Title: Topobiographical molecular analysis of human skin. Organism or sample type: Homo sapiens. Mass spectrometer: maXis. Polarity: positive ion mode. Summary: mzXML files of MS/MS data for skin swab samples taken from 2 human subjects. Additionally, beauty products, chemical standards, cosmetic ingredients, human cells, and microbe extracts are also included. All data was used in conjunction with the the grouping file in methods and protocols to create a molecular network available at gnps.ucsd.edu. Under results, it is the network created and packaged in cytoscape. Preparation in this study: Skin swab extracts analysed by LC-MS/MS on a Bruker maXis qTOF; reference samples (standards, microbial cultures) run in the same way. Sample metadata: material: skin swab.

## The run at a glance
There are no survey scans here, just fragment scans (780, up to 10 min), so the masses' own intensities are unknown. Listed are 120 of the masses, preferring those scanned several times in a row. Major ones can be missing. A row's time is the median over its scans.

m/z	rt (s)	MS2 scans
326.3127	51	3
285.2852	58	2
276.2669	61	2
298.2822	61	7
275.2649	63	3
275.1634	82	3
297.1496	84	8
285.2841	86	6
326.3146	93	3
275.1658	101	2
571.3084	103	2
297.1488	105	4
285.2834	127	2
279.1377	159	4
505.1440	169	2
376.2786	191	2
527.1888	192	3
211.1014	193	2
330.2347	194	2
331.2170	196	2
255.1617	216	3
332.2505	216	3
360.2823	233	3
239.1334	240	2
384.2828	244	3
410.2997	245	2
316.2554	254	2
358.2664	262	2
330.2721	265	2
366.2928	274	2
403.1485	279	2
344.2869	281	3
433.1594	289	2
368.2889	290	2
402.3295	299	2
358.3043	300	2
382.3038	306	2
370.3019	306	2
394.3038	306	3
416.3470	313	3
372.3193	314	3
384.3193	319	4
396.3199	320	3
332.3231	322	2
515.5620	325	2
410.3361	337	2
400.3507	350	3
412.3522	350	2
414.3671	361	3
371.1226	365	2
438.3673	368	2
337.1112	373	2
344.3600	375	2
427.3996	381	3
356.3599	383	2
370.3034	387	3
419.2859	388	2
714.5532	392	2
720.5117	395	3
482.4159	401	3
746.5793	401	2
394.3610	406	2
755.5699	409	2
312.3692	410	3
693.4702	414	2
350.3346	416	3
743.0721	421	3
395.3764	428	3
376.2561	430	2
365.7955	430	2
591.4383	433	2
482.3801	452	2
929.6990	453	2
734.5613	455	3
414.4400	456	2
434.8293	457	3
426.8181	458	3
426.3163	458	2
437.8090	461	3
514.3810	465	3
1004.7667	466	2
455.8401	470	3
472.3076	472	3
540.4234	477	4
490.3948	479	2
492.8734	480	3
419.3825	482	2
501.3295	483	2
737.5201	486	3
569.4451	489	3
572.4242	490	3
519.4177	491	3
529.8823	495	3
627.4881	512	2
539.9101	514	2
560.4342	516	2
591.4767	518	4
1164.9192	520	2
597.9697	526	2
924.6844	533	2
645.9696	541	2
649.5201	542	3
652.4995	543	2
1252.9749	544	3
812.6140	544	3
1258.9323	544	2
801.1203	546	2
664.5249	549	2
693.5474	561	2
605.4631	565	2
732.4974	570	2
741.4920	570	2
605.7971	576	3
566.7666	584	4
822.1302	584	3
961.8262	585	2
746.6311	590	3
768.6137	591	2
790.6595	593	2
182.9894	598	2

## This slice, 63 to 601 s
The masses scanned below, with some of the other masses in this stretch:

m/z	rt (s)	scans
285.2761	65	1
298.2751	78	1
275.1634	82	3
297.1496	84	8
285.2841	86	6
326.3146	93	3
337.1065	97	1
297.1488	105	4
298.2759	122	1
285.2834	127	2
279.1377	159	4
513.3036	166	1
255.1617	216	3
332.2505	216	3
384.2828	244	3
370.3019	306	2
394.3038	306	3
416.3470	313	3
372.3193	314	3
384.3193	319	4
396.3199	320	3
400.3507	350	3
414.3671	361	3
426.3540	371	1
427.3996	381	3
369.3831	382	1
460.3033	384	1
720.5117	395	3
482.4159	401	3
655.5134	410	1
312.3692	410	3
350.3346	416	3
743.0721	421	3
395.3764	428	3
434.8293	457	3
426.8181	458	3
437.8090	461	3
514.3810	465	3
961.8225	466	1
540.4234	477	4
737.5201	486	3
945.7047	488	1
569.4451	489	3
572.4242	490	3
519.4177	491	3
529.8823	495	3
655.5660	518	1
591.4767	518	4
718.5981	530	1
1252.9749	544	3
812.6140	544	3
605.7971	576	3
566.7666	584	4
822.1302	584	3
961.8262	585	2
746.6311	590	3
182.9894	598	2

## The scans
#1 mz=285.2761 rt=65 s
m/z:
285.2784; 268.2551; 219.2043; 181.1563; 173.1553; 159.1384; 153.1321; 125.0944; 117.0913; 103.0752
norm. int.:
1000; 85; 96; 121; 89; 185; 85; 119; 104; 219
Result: Ion formula probably C18H37O2+.

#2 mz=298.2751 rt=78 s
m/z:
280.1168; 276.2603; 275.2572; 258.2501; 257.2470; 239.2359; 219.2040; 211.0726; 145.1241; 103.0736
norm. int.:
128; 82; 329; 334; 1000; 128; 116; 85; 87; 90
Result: Ion formula probably C18H36NO2+. A better scan would help confirm this. Confidence 0.73.
Peak assignments: 103.0736: C5H11O2+ | 239.2359: C16H31O+ (loss of C2H5NO) | 257.2470: C16H33O2+ (loss of C2H3N)

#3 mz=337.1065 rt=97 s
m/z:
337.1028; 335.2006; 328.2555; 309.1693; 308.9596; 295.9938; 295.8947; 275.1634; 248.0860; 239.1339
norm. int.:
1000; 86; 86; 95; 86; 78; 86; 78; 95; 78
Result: Ion formula probably C18H18NaO5+. This ion alone may not settle the call.

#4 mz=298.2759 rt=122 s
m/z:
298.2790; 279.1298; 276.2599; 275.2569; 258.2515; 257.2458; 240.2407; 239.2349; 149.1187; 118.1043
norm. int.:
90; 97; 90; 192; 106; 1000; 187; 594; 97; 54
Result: Ion formula probably C18H36NO2+. A better scan would help confirm this. Confidence 0.75.
Peak assignments: 239.2349: C16H31O+ (loss of C2H5NO) | 257.2458: C16H33O2+ (loss of C2H3N)

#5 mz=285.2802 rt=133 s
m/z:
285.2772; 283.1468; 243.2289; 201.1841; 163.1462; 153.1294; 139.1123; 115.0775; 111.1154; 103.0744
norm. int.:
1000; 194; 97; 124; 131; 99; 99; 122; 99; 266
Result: Ion formula probably C18H37O2+. A better scan would help confirm this.

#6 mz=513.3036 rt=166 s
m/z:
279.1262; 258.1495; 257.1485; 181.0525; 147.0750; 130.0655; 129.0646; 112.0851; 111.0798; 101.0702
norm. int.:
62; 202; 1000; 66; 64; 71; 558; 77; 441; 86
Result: Ion formula probably C23H41N6O7+. This ion alone may not settle the call. Confidence 0.56.
Peak assignments: 101.0702: C4H9N2O+ | 111.0798: C7H11O+ | 129.0646: C5H9N2O2+ | 147.0750: C5H11N2O3+ | 279.1262: C9H19N4O6+

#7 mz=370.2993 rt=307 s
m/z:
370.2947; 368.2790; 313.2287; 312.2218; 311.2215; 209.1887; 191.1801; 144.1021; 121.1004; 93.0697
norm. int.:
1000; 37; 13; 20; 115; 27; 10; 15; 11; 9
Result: Ion formula probably C21H40NO4+. Confidence 0.80.
Peak assignments: 93.0697: C7H9+ | 121.1004: C9H13+ | 144.1021: C7H14NO2+ | 191.1801: C14H23+ | 209.1887: C14H25O+ | 311.2215: C18H31O4+ (loss of C3H9N) | 370.2947: C21H40NO4+ precursor

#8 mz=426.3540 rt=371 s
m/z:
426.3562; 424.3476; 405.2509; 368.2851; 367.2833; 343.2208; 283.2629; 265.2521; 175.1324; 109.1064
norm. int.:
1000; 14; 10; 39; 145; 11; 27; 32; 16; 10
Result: Ion formula probably C25H48NO4+. Confidence 0.63.
Peak assignments: 175.1324: C9H19O3+ | 265.2521: C18H33O+ | 283.2629: C18H35O2+ | 367.2833: C22H39O4+ (loss of C3H9N) | 426.3562: C25H48NO4+ precursor

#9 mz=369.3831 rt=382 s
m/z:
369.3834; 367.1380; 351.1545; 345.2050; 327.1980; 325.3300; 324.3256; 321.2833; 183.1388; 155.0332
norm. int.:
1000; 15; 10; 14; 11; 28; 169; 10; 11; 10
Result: Ion formula probably C23H49N2O+. Confidence 0.63.
Possible structures for C23H48N2O [M+H]+ (probability): Stearamidopropyl dimethylamine, CCCCCCCCCCCCCCCCCC(=O)NCCCN(C)C (38%) | N-[3-(dimethylamino)propyl]-16-methylheptadecanamide, CC(C)CCCCCCCCCCCCCCC(=O)NCCCN(C)C (7%) | other (55%)
Peak assignments: 324.3256: C21H42NO+ (loss of C2H7N) | 369.3834: C23H49N2O+ precursor

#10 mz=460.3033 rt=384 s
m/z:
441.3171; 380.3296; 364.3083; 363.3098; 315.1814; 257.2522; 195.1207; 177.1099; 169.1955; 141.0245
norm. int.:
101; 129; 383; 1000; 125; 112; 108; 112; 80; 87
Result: Ion formula probably C20H47NO8P+. This ion alone may not settle the call. Confidence 0.51.
Peak assignments: 169.1955: C12H25+ | 177.1099: C8H17O4+ | 195.1207: C8H19O5+ | 363.3098: C20H43O5+ (loss of H4NO3P)

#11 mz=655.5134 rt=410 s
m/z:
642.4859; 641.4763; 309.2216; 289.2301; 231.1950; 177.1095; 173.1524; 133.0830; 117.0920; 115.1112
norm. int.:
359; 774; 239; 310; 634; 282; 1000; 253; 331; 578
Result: Ion formula probably C36H72NaO8+. A better scan would help confirm this. Confidence 0.81.
Possible structures for C18H36O4 [2M+Na]+ (probability): 9,10-Dihydroxystearic acid, CCCCCCCCC(O)C(O)CCCCCCCC(=O)O (17%) | other (83%)
Peak assignments: 115.1112: C7H15O+ | 117.0920: C6H13O2+ | 173.1524: C10H21O2+ | 231.1950: C13H27O3+ | 309.2216: C22H29O+

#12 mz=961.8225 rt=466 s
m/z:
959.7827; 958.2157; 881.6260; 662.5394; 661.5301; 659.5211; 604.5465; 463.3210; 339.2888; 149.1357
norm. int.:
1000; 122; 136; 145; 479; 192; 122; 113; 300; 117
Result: Ion formula probably C61H110NaO6+. This ion alone may not settle the call.

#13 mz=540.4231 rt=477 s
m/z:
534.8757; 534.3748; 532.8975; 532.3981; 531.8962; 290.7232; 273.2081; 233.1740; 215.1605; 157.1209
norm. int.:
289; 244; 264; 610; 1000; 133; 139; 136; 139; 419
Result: Ion formula probably C29H59NNaO6+. This ion alone may not settle the call.

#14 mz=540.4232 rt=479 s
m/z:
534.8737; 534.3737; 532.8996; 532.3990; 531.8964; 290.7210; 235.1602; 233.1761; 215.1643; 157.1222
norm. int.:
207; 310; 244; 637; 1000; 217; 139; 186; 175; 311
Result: Ion formula probably C29H59NNaO6+. This ion alone may not settle the call.

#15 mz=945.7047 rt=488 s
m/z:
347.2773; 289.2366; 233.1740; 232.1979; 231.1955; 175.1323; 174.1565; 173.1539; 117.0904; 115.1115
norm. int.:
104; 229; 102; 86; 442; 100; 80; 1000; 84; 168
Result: Ion formula probably C49H101O16+. Confidence 0.53. Likely class: Organooxygen compounds.
Possible structures for C49H100O16 [M+H]+ (probability): CCCCOC(C)COC(C)COC(C)COC(C)COC(C)COC(C)COC(C)COC(C)COC(C)COC(C)COC(C)COC(C)COC(C)COC(C)COC(C)CO (11%) | CCCCOCC(C)OCC(C)OCC(C)OCC(C)OCC(C)OCC(C)OCC(C)OCC(C)OCC(C)OCC(C)OCC(C)OCC(C)OCC(C)OCC(C)OCC(C)O (in silico) (7%) | CC(C)COC(C)COC(C)COC(C)COC(C)COC(C)COC(C)COC(C)COC(C)COC(C)COC(C)COC(C)COC(C)COC(C)COC(C)COC(C)CO (6%) | other (76%)
Peak assignments: 115.1115: C7H15O+ | 117.0904: C6H13O2+ | 173.1539: C10H21O2+ | 175.1323: C9H19O3+ | 231.1955: C13H27O3+ | 233.1740: C12H25O4+ | 289.2366: C16H33O4+ | 347.2773: C19H39O5+

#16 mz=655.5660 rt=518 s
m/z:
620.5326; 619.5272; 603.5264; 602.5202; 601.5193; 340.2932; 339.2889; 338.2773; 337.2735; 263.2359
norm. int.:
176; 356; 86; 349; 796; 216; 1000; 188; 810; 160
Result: Ion formula probably C38H75N2O6+. The call may need more than this one scan. Confidence 0.69.
Peak assignments: 263.2359: C18H31O+ | 337.2735: C21H37O3+ | 339.2889: C21H39O3+

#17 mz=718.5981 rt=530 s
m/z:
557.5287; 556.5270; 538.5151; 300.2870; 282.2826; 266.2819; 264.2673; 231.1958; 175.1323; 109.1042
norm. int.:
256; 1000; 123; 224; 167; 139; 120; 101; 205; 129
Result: Ion formula probably C44H80NO6+. Confidence 0.51.
Peak assignments: 175.1323: C9H19O3+ | 231.1958: C13H27O3+ | 264.2673: C18H34N+ | 266.2819: C18H36N+ | 300.2870: C18H38NO2+ | 538.5151: C34H68NO3+ | 556.5270: C34H70NO4+

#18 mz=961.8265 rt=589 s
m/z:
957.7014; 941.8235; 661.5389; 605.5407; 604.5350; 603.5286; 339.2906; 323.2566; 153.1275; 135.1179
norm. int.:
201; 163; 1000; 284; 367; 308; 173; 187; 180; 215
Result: Ion formula probably C61H110NaO6+.
Peak assignments: 135.1179: C10H15+ | 153.1275: C10H17O+ | 339.2906: C21H39O3+

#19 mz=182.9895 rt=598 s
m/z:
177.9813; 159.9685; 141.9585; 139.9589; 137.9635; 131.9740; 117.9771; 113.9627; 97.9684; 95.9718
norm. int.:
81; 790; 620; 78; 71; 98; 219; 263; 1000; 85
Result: Likely inorganic or metal-containing ion. Confidence 0.80.

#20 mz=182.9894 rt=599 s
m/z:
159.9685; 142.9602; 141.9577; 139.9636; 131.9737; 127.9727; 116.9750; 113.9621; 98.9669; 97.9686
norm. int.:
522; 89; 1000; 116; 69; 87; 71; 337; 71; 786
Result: Likely inorganic or metal-containing ion. Confidence 0.80.

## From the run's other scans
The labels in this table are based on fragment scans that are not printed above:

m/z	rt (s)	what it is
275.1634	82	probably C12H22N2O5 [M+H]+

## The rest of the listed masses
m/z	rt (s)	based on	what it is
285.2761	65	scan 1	tentatively C18H37O2+
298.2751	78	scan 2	tentatively C18H36NO2+
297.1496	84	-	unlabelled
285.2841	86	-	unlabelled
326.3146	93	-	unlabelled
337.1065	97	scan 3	tentatively C18H18NaO5+
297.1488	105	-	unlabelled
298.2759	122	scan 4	tentatively C18H36NO2+
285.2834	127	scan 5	tentatively C18H37O2+
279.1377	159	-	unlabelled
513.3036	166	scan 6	tentatively C23H41N6O7+
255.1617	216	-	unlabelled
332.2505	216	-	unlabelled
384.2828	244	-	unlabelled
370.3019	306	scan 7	tentatively C21H40NO4+
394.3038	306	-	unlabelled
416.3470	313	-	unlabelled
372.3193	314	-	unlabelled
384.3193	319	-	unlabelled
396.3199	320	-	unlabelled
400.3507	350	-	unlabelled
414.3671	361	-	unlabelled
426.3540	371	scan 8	tentatively C25H48NO4+
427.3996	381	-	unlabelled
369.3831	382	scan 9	tentatively C23H49N2O+
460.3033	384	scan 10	tentatively C20H47NO8P+
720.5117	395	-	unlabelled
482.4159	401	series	probably a PEG-type polymer or detergent, in a series with steps of C2H4O
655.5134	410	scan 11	tentatively C36H72NaO8+
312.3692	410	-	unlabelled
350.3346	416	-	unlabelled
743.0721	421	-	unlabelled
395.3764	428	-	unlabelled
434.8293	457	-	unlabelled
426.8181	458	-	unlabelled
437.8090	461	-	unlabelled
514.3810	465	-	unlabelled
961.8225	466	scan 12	tentatively C61H110NaO6+
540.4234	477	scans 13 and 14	tentatively C29H59NNaO6+
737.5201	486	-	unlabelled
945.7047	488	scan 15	tentatively C49H101O16+
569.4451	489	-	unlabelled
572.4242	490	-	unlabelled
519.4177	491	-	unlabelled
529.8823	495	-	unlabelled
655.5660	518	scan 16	tentatively C38H75N2O6+
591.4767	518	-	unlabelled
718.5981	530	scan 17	tentatively C44H80NO6+
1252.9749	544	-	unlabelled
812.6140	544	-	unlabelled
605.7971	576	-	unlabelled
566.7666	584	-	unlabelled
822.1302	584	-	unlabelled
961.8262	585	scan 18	tentatively C61H110NaO6+
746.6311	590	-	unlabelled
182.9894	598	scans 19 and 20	probably an inorganic or metal-containing ion